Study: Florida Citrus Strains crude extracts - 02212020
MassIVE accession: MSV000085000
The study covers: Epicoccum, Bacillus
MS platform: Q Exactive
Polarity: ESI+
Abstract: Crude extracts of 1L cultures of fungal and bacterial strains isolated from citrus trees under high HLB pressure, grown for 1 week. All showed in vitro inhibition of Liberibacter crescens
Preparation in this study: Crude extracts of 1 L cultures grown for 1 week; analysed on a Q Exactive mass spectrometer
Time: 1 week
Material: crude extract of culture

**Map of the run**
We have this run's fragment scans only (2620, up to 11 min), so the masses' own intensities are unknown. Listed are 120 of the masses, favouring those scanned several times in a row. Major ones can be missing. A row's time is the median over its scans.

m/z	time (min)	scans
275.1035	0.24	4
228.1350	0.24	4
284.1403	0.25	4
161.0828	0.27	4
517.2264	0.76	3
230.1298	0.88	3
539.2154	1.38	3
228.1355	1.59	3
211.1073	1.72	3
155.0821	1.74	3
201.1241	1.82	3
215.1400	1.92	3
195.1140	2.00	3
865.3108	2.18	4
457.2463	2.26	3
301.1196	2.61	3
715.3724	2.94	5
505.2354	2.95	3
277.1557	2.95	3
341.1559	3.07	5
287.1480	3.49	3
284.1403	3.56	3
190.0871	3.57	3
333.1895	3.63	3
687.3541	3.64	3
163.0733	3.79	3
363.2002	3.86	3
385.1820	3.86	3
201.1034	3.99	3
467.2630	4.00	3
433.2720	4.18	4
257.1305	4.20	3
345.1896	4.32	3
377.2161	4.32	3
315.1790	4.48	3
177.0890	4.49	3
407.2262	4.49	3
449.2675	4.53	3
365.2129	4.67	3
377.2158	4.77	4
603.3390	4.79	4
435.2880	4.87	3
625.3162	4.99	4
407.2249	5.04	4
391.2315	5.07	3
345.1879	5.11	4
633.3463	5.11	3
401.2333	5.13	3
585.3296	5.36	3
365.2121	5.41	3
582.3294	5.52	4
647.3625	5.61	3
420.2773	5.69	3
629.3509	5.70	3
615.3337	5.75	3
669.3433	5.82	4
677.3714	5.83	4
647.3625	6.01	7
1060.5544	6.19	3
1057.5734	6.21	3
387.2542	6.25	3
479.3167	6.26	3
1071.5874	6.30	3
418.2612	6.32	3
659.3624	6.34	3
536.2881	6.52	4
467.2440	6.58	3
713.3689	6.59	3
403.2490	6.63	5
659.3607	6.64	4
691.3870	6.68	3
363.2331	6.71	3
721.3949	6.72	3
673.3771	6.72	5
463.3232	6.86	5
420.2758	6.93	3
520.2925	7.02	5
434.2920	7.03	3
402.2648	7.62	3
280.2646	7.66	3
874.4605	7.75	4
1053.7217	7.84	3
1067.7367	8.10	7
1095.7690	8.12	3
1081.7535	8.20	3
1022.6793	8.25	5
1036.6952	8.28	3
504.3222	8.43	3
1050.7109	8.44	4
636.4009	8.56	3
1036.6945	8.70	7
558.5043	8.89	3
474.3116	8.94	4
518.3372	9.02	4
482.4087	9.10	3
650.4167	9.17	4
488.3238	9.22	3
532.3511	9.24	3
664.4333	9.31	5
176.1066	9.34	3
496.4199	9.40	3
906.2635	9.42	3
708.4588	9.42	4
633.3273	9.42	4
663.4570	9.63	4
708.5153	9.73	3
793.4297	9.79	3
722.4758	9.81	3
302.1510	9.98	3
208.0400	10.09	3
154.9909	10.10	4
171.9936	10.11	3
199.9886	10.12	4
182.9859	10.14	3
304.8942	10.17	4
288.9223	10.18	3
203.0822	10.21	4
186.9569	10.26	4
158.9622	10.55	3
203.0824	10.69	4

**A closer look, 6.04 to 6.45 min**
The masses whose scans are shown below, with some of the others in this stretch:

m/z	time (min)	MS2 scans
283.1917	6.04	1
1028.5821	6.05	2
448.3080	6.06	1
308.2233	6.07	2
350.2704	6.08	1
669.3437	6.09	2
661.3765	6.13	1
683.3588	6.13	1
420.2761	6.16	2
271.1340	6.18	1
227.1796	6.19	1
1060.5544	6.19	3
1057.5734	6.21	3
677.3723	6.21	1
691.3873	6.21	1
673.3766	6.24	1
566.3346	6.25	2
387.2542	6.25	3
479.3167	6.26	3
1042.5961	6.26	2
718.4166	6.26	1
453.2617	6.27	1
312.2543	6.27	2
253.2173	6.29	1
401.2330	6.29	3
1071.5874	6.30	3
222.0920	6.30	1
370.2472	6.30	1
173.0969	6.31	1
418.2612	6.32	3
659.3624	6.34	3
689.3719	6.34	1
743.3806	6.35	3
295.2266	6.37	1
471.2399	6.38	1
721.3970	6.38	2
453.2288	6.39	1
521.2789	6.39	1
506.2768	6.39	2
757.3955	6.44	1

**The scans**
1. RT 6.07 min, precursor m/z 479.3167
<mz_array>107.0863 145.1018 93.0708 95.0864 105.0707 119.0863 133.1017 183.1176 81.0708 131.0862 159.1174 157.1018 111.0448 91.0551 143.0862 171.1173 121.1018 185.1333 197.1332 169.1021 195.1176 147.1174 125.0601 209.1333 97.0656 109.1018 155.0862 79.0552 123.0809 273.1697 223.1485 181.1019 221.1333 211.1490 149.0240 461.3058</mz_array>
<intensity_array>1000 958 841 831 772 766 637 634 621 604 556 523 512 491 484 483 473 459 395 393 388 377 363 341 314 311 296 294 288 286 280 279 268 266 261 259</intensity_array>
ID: Tentative composition C31H43O4+. (p = 0.79).
Peak formulas, by exact mass: 79.0552 C6H7+ | 81.0708 C6H9+ | 91.0551 C7H7+ | 93.0708 C7H9+ | 95.0864 C7H11+ | 97.0656 C6H9O+ | 105.0707 C8H9+ | 107.0863 C8H11+ | 109.1018 C8H13+ | 111.0448 C6H7O2+ | 119.0863 C9H11+ | 121.1018 C9H13+ | 123.0809 C8H11O+ | 125.0601 C7H9O2+ | 131.0862 C10H11+ | 133.1017 C10H13+ | 143.0862 C11H11+ | 145.1018 C11H13+ | 147.1174 C11H15+ | 149.0240 C8H5O3+ | 155.0862 C12H11+ | 157.1018 C12H13+ | 159.1174 C12H15+ | 169.1021 C13H13+ | 171.1173 C13H15+ | 181.1019 C14H13+ | 183.1176 C14H15+ | 185.1333 C14H17+ | 195.1176 C15H15+ | 197.1332 C15H17+ | 209.1333 C16H17+ | 211.1490 C16H19+ | 221.1333 C17H17+ | 223.1485 C17H19+ | 461.3058 C31H41O3+

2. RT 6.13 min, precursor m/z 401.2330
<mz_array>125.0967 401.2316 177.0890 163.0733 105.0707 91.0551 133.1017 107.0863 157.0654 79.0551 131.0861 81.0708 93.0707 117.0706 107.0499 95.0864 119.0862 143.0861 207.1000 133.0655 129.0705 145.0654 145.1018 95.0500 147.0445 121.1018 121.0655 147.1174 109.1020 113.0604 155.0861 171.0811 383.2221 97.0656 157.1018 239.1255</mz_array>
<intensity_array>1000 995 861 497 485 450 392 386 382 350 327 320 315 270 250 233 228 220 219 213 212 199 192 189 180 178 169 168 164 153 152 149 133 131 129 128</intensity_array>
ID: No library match. Candidate ion formulas, none certain: C22H34NaO5+, score 0.09. Mass differences fit H2O to 383.2221. Small ions: 157.1018 C12H13+, 155.0861 C12H11+, 147.1174 C11H15+, 145.1018 C11H13+, 143.0861 C11H11+, 133.1017 C10H13+, 131.0861 C10H11+, 129.0705 C10H9+, 125.0967 C8H13O+, 121.1018 C9H13+, 121.0655 C8H9O+, 119.0862 C9H11+, 117.0706 C9H9+, 113.0604 C6H9O2+, 109.1020 C8H13+, 107.0863 C8H11+, 107.0499 C7H7O+, 105.0707 C8H9+, 97.0656 C6H9O+, 95.0864 C7H11+, 95.0500 C6H7O+, 93.0707 C7H9+, 91.0551 C7H7+, 81.0708 C6H9+, 79.0551 C6H7+. Commonly read as 91.0551 (benzyl or tropylium), though other structures fit.

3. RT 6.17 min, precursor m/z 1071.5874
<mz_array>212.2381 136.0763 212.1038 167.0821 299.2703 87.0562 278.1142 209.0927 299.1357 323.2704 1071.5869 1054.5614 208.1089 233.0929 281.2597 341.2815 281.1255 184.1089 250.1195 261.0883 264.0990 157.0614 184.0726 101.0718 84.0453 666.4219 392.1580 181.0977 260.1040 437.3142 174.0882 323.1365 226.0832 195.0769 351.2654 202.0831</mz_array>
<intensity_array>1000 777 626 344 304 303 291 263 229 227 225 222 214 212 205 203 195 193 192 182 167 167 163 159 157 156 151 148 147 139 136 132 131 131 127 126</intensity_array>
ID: Ion C50H79N12O14+, likely [M+H]+ of C50H78N12O14; structure open. (p = 0.97).
Peak formulas, by exact mass: 84.0453 C4H6NO+ | 87.0562 C3H7N2O+ | 101.0718 C4H9N2O+ | 136.0763 C8H10NO+ | 157.0614 C6H9N2O3+ | 167.0821 C8H11N2O2+ | 174.0882 C6H12N3O3+ | 181.0977 C9H13N2O2+ | 184.1089 C8H14N3O2+ | 195.0769 C9H11N2O3+ | 202.0831 C7H12N3O4+ | 208.1089 C10H14N3O2+ | 209.0927 C10H13N2O3+ | 212.1038 C9H14N3O3+ | 212.2381 C14H30N+ | 226.0832 C9H12N3O4+ | 233.0929 C12H13N2O3+ | 250.1195 C12H16N3O3+ | 260.1040 C13H14N3O3+ | 261.0883 C13H13N2O4+ | 264.0990 C12H14N3O4+ | 278.1142 C13H16N3O4+ | 281.2597 C17H33N2O+ | 299.2703 C17H35N2O2+ | 323.2704 C19H35N2O2+ | 341.2815 C19H37N2O3+ | 351.2654 C20H35N2O3+ | 1054.5614 C50H76N11O14+ | 1071.5869 precursor
Candidates for C50H78N12O14 [M+H]+, with the chance of each: Iturin A6, CC(C)CCCCCCCCCCC1CC(O)=NC(CC(N)=O)C(O)=NC(Cc2ccc(O)cc2)C(O)=NC(CC(N)=O)C(O)=NC(CCC(N)=O)C(=O)N2CCCC2C(O)=NC(CC(N)=O)C(O)=NC(CO)C(O)=N1, p=0.12 | CCC(C)CCCCCCCCCC1CC(=O)NC(CC(N)=O)C(=O)NC(Cc2ccc(O)cc2)C(=O)NC(CC(N)=O)C(=O)NC(CCC(N)=O)C(=O)N2CCCC2C(=O)NC(CO)C(=O)NC(CC(N)=O)C(=O)N1, p=0.03 | none of these, p=0.85

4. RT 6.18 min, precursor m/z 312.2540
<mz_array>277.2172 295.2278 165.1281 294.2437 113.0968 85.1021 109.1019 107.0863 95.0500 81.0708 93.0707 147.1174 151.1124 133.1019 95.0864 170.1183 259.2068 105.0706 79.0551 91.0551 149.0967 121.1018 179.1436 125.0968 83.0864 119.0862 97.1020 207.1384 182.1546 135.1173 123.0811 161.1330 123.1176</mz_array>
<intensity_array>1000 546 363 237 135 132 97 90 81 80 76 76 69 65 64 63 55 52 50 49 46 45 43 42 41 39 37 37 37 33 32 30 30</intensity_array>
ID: Ion formula C18H34NO3+; adduct and structure open. (p = 1.00).
Peak formulas, by exact mass: 79.0551 C6H7+ | 81.0708 C6H9+ | 83.0864 C6H11+ | 85.1021 C6H13+ | 91.0551 C7H7+ | 93.0707 C7H9+ | 95.0500 C6H7O+ | 95.0864 C7H11+ | 105.0706 C8H9+ | 107.0863 C8H11+ | 109.1019 C8H13+ | 113.0968 C7H13O+ | 121.1018 C9H13+ | 125.0968 C8H13O+ | 133.1019 C10H13+ | 147.1174 C11H15+ | 149.0967 C10H13O+ | 151.1124 C10H15O+ | 165.1281 C11H17O+ | 170.1183 C9H16NO2+ | 179.1436 C12H19O+ | 259.2068 C18H27O+ | 277.2172 C18H29O2+ | 294.2437 C18H32NO2+ | 295.2278 C18H31O3+

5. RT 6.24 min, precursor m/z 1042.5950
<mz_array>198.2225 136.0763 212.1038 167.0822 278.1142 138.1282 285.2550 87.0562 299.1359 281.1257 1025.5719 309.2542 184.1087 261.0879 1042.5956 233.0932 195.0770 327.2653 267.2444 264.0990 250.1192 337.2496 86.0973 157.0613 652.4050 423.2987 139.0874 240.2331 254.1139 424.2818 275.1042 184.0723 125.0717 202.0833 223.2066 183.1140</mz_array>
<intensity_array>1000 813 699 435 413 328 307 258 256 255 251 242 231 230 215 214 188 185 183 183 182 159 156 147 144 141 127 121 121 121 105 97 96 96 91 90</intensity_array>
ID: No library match. Formula: undetermined. Mass differences fit NH3 to 1025.5719. Small ions: 167.0822 C8H11N2O2+, 157.0613 C6H9N2O3+, 139.0874 C7H11N2O+, 138.1282 C9H16N+, 136.0763 C8H10NO+, 125.0717 C6H9N2O+, 87.0562 C3H7N2O+, 86.0973 C5H12N+. Commonly read as 136.0763 (tyrosine immonium), though other structures fit.

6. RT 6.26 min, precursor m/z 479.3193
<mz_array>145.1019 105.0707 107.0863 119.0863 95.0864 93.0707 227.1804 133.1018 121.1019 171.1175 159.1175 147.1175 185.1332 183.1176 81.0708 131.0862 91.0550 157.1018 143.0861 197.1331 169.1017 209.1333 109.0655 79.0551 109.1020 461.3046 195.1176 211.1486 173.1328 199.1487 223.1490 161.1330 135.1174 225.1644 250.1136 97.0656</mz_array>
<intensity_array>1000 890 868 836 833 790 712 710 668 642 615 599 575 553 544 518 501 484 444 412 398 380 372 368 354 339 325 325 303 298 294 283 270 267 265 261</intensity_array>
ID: Tentative composition C31H43O4+. (p = 0.79).
Peak formulas, by exact mass: 79.0551 C6H7+ | 81.0708 C6H9+ | 91.0550 C7H7+ | 93.0707 C7H9+ | 95.0864 C7H11+ | 97.0656 C6H9O+ | 105.0707 C8H9+ | 107.0863 C8H11+ | 109.0655 C7H9O+ | 109.1020 C8H13+ | 119.0863 C9H11+ | 121.1019 C9H13+ | 131.0862 C10H11+ | 133.1018 C10H13+ | 135.1174 C10H15+ | 143.0861 C11H11+ | 145.1019 C11H13+ | 147.1175 C11H15+ | 157.1018 C12H13+ | 159.1175 C12H15+ | 161.1330 C12H17+ | 169.1017 C13H13+ | 171.1175 C13H15+ | 173.1328 C13H17+ | 183.1176 C14H15+ | 185.1332 C14H17+ | 195.1176 C15H15+ | 197.1331 C15H17+ | 199.1487 C15H19+ | 209.1333 C16H17+ | 211.1486 C16H19+ | 223.1490 C17H19+ | 225.1644 C17H21+ | 227.1804 C17H23+

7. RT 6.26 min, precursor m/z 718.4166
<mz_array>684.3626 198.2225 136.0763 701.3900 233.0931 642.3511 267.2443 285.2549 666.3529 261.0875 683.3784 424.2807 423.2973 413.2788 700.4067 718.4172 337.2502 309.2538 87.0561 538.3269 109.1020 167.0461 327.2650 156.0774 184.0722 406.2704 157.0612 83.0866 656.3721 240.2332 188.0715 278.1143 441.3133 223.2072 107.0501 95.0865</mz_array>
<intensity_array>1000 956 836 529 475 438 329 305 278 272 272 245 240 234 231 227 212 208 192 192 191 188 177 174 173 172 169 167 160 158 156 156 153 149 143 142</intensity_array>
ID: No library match. Candidate ion formulas, none certain: C35H56N7O9+, score 0.19. Mass differences fit NH3 to 701.3900, H2O to 700.4067, H2O + NH3 to 683.3784. Small ions: 157.0612 C6H9N2O3+, 156.0774 C6H10N3O2+, 136.0763 C8H10NO+, 109.1020 C8H13+, 107.0501 C7H7O+, 95.0865 C7H11+, 87.0561 C3H7N2O+, 83.0866 C6H11+. Commonly read as 136.0763 (tyrosine immonium), though other structures fit.

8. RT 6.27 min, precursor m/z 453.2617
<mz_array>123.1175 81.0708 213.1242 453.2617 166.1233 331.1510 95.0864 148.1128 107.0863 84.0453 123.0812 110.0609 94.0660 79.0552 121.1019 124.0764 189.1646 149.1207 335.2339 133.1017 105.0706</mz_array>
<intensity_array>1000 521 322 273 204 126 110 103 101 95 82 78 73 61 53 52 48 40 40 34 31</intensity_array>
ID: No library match. Candidate ion formulas, none certain: C23H37N2O7+, score 0.58. If C23H37N2O7+: peaks explained: 331.1510 C14H23N2O7+, 213.1242 C10H17N2O3+, 189.1646 C14H21+, 166.1233 C10H16NO+, 148.1128 C10H14N+, 124.0764 C7H10NO+, 123.1175 C9H15+, 123.0812 C8H11O+, 121.1019 C9H13+, 110.0609 C6H8NO+, 107.0863 C8H11+, 95.0864 C7H11+, 94.0660 C6H8N+, 84.0453 C4H6NO+, 81.0708 C6H9+, 79.0552 C6H7+.

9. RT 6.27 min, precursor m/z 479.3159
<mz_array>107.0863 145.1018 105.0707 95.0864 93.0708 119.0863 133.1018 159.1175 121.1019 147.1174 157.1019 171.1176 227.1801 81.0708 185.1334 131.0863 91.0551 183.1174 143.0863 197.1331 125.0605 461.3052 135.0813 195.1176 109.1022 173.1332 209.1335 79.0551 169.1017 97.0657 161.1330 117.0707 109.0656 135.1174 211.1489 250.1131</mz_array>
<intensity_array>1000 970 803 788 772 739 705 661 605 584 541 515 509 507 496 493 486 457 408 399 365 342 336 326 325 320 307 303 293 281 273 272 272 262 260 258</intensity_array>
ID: Tentative composition C31H43O4+. (p = 0.79).
Peak formulas, by exact mass: 79.0551 C6H7+ | 81.0708 C6H9+ | 91.0551 C7H7+ | 93.0708 C7H9+ | 95.0864 C7H11+ | 97.0657 C6H9O+ | 105.0707 C8H9+ | 107.0863 C8H11+ | 109.0656 C7H9O+ | 109.1022 C8H13+ | 117.0707 C9H9+ | 119.0863 C9H11+ | 121.1019 C9H13+ | 125.0605 C7H9O2+ | 131.0863 C10H11+ | 133.1018 C10H13+ | 135.0813 C9H11O+ | 135.1174 C10H15+ | 143.0863 C11H11+ | 145.1018 C11H13+ | 147.1174 C11H15+ | 157.1019 C12H13+ | 159.1175 C12H15+ | 161.1330 C12H17+ | 169.1017 C13H13+ | 171.1176 C13H15+ | 173.1332 C13H17+ | 183.1174 C14H15+ | 185.1334 C14H17+ | 195.1176 C15H15+ | 197.1331 C15H17+ | 209.1335 C16H17+ | 211.1489 C16H19+ | 227.1801 C17H23+

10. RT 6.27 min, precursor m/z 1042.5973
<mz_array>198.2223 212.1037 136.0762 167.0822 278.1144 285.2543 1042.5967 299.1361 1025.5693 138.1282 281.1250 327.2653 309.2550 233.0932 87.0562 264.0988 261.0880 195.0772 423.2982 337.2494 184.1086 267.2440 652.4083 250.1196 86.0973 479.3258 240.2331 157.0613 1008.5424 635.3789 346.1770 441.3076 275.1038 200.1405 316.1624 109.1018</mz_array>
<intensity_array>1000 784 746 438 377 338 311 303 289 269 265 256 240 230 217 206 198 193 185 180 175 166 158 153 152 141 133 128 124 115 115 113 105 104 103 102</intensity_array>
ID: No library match. Formula: undetermined. Mass differences fit NH3 to 1025.5693. Small ions: 167.0822 C8H11N2O2+, 157.0613 C6H9N2O3+, 138.1282 C9H16N+, 136.0762 C8H10NO+, 109.1018 C8H13+, 87.0562 C3H7N2O+, 86.0973 C5H12N+. Commonly read as 136.0762 (tyrosine immonium), though other structures fit.

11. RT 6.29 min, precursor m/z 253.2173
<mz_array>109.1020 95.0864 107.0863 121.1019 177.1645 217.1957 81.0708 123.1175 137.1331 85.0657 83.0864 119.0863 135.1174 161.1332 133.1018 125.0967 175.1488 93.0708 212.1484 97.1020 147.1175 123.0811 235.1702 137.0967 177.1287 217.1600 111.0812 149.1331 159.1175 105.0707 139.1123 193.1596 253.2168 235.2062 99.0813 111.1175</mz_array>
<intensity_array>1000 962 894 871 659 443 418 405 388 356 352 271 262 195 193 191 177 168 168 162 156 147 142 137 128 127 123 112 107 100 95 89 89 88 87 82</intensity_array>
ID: Ion formula C16H29O2+; adduct and structure open. (p = 0.98).
Peak formulas, by exact mass: 81.0708 C6H9+ | 83.0864 C6H11+ | 85.0657 C5H9O+ | 93.0708 C7H9+ | 95.0864 C7H11+ | 97.1020 C7H13+ | 99.0813 C6H11O+ | 105.0707 C8H9+ | 107.0863 C8H11+ | 109.1020 C8H13+ | 111.0812 C7H11O+ | 111.1175 C8H15+ | 119.0863 C9H11+ | 121.1019 C9H13+ | 123.0811 C8H11O+ | 123.1175 C9H15+ | 125.0967 C8H13O+ | 133.1018 C10H13+ | 135.1174 C10H15+ | 137.0967 C9H13O+ | 137.1331 C10H17+ | 139.1123 C9H15O+ | 149.1331 C11H17+ | 175.1488 C13H19+ | 177.1645 C13H21+ | 193.1596 C13H21O+ | 217.1957 C16H25+ | 235.2062 C16H27O+ | 253.2168 precursor

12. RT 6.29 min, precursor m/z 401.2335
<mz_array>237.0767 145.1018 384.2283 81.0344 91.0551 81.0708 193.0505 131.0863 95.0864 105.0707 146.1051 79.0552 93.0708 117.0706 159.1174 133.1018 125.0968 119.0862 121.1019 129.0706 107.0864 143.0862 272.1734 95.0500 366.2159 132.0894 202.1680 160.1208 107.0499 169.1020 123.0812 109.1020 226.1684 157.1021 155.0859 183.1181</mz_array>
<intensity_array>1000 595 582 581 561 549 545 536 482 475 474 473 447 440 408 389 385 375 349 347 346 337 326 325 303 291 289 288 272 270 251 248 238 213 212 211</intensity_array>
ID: Ion C24H33O5+, likely [M+H]+ of C24H32O5; structure open. (p = 0.85).
Peak formulas, by exact mass: 79.0552 C6H7+ | 81.0344 C5H5O+ | 81.0708 C6H9+ | 91.0551 C7H7+ | 93.0708 C7H9+ | 95.0500 C6H7O+ | 95.0864 C7H11+ | 105.0707 C8H9+ | 107.0499 C7H7O+ | 107.0864 C8H11+ | 109.1020 C8H13+ | 117.0706 C9H9+ | 119.0862 C9H11+ | 121.1019 C9H13+ | 123.0812 C8H11O+ | 125.0968 C8H13O+ | 129.0706 C10H9+ | 131.0863 C10H11+ | 133.1018 C10H13+ | 143.0862 C11H11+ | 145.1018 C11H13+ | 155.0859 C12H11+ | 157.1021 C12H13+ | 159.1174 C12H15+ | 169.1020 C13H13+ | 183.1181 C14H15+ | 193.0505 C10H9O4+ | 237.0767 C12H13O5+
Candidates for C24H32O5 [M+H]+, with the chance of each: Marinobufagenin, CC12CCC(O)CC1(O)CCC1C2CCC2(C)C(c3ccc(=O)oc3)CC3OC312, p=0.14 | Macrolactin E, CC1CCCC=CC=CC(=O)CC(O)CC=CC=CC(O)CC=CC=CC(=O)O1, p=0.03 | none of these, p=0.83

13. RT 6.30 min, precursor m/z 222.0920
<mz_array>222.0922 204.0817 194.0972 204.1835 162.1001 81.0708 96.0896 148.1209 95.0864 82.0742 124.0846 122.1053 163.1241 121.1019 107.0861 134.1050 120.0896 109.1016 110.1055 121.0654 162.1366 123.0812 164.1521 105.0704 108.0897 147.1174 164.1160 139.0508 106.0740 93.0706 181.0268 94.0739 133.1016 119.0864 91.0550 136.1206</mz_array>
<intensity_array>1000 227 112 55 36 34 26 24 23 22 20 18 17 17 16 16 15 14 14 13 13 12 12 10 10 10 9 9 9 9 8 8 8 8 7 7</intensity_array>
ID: Ion C15H12NO+, likely [M+H]+ of C15H11NO; structure open. (p = 0.80).
Peak formulas, by exact mass: 194.0972 C14H12N+ | 204.0817 C15H10N+ | 222.0922 precursor

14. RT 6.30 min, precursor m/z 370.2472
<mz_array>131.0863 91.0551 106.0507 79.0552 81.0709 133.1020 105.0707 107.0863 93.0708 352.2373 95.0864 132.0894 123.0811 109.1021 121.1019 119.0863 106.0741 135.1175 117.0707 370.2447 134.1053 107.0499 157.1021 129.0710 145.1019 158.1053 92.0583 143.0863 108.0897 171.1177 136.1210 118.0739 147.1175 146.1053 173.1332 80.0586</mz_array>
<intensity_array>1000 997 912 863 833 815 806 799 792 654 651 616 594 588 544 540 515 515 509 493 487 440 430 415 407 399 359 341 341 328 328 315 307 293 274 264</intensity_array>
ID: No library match. Formula: undetermined. Mass differences fit H2O to 352.2373. Small ions: 173.1332 C13H17+, 171.1177 C13H15+, 157.1021 C12H13+, 147.1175 C11H15+, 145.1019 C11H13+, 143.0863 C11H11+, 135.1175 C10H15+, 133.1020 C10H13+, 131.0863 C10H11+, 129.0710 C10H9+, 123.0811 C8H11O+, 121.1019 C9H13+, 119.0863 C9H11+, 117.0707 C9H9+, 109.1021 C8H13+, 107.0863 C8H11+, 107.0499 C7H7O+, 106.0507 C3H8NO3+, 105.0707 C8H9+, 95.0864 C7H11+, 93.0708 C7H9+, 91.0551 C7H7+, 81.0709 C6H9+, 79.0552 C6H7+. Commonly read as 91.0551 (benzyl or tropylium), though other structures fit.

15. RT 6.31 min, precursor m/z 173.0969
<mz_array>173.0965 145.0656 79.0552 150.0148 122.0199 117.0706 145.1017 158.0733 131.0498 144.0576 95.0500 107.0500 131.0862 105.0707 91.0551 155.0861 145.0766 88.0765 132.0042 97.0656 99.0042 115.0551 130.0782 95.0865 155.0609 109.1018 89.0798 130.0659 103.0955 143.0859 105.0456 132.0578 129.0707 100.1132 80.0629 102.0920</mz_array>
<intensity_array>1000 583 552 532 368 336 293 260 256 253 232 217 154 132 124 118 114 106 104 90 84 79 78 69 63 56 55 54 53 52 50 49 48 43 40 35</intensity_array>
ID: Ion formula C12H13O+; adduct and structure open. (p = 0.98).
Peak formulas, by exact mass: 79.0552 C6H7+ | 91.0551 C7H7+ | 95.0500 C6H7O+ | 97.0656 C6H9O+ | 105.0707 C8H9+ | 107.0500 C7H7O+ | 115.0551 C9H7+ | 117.0706 C9H9+ | 129.0707 C10H9+ | 130.0782 C10H10+• | 131.0498 C9H7O+ | 131.0862 C10H11+ | 143.0859 C11H11+ | 144.0576 C10H8O+• | 145.0656 C10H9O+ | 145.1017 C11H13+ | 155.0861 C12H11+ | 158.0733 C11H10O+• | 173.0965 precursor

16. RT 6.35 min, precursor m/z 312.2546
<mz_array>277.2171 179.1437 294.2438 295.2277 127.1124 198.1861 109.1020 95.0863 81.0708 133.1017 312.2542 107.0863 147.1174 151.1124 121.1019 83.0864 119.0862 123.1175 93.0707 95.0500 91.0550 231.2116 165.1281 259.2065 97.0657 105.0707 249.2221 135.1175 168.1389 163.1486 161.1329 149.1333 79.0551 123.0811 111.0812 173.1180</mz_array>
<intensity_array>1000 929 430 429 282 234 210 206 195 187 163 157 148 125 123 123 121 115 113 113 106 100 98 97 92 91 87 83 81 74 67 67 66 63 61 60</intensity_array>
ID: Ion formula C18H34NO3+; adduct and structure open. (p = 1.00).
Peak formulas, by exact mass: 79.0551 C6H7+ | 81.0708 C6H9+ | 83.0864 C6H11+ | 91.0550 C7H7+ | 93.0707 C7H9+ | 95.0500 C6H7O+ | 95.0863 C7H11+ | 97.0657 C6H9O+ | 105.0707 C8H9+ | 107.0863 C8H11+ | 109.1020 C8H13+ | 111.0812 C7H11O+ | 119.0862 C9H11+ | 121.1019 C9H13+ | 123.0811 C8H11O+ | 123.1175 C9H15+ | 127.1124 C8H15O+ | 133.1017 C10H13+ | 135.1175 C10H15+ | 147.1174 C11H15+ | 149.1333 C11H17+ | 151.1124 C10H15O+ | 161.1329 C12H17+ | 163.1486 C12H19+ | 165.1281 C11H17O+ | 168.1389 C10H18NO+ | 173.1180 C9H17O3+ | 179.1437 C12H19O+ | 198.1861 C12H24NO+ | 231.2116 C17H27+ | 249.2221 C17H29O+ | 259.2065 C18H27O+ | 277.2171 C18H29O2+ | 294.2438 C18H32NO2+ | 295.2277 C18H31O3+ | 312.2542 precursor

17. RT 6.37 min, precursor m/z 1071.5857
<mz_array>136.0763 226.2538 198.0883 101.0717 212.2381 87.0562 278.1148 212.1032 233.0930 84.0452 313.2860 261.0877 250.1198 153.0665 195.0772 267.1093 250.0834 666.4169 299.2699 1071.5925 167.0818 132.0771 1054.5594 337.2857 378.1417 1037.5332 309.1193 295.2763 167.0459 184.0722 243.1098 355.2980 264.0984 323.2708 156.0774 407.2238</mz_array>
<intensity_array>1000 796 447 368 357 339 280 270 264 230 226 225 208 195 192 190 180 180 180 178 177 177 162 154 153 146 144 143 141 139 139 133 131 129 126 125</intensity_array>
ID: Ion C50H79N12O14+, likely [M+H]+ of C50H78N12O14; structure open. (p = 0.94).
Peak formulas, by exact mass: 84.0452 C4H6NO+ | 87.0562 C3H7N2O+ | 101.0717 C4H9N2O+ | 132.0771 C4H10N3O2+ | 136.0763 C8H10NO+ | 153.0665 C7H9N2O2+ | 156.0774 C6H10N3O2+ | 167.0459 C7H7N2O3+ | 167.0818 C8H11N2O2+ | 195.0772 C9H11N2O3+ | 198.0883 C8H12N3O3+ | 212.1032 C9H14N3O3+ | 212.2381 C14H30N+ | 226.2538 C15H32N+ | 233.0930 C12H13N2O3+ | 243.1098 C9H15N4O4+ | 250.0834 C11H12N3O4+ | 250.1198 C12H16N3O3+ | 261.0877 C13H13N2O4+ | 264.0984 C12H14N3O4+ | 278.1148 C13H16N3O4+ | 295.2763 C18H35N2O+ | 299.2699 C17H35N2O2+ | 313.2860 C18H37N2O2+ | 323.2708 C19H35N2O2+ | 337.2857 C20H37N2O2+ | 355.2980 C20H39N2O3+ | 1054.5594 C50H76N11O14+ | 1071.5925 precursor
Candidates for C50H78N12O14 [M+H]+, with the chance of each: Iturin A6, CC(C)CCCCCCCCCCC1CC(O)=NC(CC(N)=O)C(O)=NC(Cc2ccc(O)cc2)C(O)=NC(CC(N)=O)C(O)=NC(CCC(N)=O)C(=O)N2CCCC2C(O)=NC(CC(N)=O)C(O)=NC(CO)C(O)=N1, p=0.15 | none of these, p=0.85

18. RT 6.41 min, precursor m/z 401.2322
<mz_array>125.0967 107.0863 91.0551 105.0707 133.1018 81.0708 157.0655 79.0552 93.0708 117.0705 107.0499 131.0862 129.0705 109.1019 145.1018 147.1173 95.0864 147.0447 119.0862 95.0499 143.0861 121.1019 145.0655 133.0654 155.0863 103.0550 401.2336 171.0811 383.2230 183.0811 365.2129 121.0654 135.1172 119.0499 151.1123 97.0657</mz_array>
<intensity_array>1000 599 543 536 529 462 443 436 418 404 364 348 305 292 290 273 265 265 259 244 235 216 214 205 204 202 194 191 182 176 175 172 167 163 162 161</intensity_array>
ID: Ion formula C24H33O5+; adduct and structure open. (p = 0.93).
Peak formulas, by exact mass: 79.0552 C6H7+ | 81.0708 C6H9+ | 91.0551 C7H7+ | 93.0708 C7H9+ | 95.0499 C6H7O+ | 95.0864 C7H11+ | 97.0657 C6H9O+ | 103.0550 C8H7+ | 105.0707 C8H9+ | 107.0499 C7H7O+ | 107.0863 C8H11+ | 109.1019 C8H13+ | 117.0705 C9H9+ | 119.0499 C8H7O+ | 119.0862 C9H11+ | 121.0654 C8H9O+ | 121.1019 C9H13+ | 125.0967 C8H13O+ | 129.0705 C10H9+ | 131.0862 C10H11+ | 133.0654 C9H9O+ | 133.1018 C10H13+ | 135.1172 C10H15+ | 143.0861 C11H11+ | 145.0655 C10H9O+ | 145.1018 C11H13+ | 147.0447 C9H7O2+ | 147.1173 C11H15+ | 151.1123 C10H15O+ | 155.0863 C12H11+ | 157.0655 C11H9O+ | 171.0811 C12H11O+ | 183.0811 C13H11O+ | 365.2129 C24H29O3+ | 383.2230 C24H31O4+ | 401.2336 precursor

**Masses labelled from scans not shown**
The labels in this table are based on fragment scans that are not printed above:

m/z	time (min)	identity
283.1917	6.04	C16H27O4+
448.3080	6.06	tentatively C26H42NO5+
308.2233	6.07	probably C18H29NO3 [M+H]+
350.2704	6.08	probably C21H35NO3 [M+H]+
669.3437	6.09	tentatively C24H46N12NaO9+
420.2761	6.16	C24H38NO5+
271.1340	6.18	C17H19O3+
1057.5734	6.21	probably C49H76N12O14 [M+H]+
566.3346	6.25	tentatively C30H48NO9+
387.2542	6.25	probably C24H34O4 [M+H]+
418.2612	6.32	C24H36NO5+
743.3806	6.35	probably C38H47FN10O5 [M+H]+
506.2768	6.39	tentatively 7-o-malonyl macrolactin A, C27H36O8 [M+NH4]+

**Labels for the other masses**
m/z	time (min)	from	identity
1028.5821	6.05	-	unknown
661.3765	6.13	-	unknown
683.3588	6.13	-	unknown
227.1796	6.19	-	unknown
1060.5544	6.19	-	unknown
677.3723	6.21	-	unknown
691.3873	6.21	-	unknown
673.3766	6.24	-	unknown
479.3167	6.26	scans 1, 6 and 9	tentatively C31H43O4+
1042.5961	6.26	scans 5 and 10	unknown
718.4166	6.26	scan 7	unknown
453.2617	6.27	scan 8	unknown
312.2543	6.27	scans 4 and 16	C18H34NO3+
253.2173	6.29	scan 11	C16H29O2+
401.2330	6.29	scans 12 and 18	probably C24H32O5 [M+H]+
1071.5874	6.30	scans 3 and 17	probably C50H78N12O14 [M+H]+
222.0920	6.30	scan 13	probably C15H11NO [M+H]+
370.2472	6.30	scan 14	unknown
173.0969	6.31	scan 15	C12H13O+
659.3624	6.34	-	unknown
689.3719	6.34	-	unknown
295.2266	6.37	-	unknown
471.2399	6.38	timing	probably [M+H-H2O]+ of the molecule that gives 506.2768 (tentatively 7-o-malonyl macrolactin A)
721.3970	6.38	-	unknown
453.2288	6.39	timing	probably [M+H-2H2O]+ of the molecule that gives 506.2768 (tentatively 7-o-malonyl macrolactin A)
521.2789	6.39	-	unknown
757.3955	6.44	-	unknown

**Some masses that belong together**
- At 6.39 min, 3 masses probably come from one molecule, tentatively 7-o-malonyl macrolactin A (C27H36O8): 506.2768 [M+NH4]+, 471.2399 [M+H-H2O]+ and 453.2288 [M+H-2H2O]+.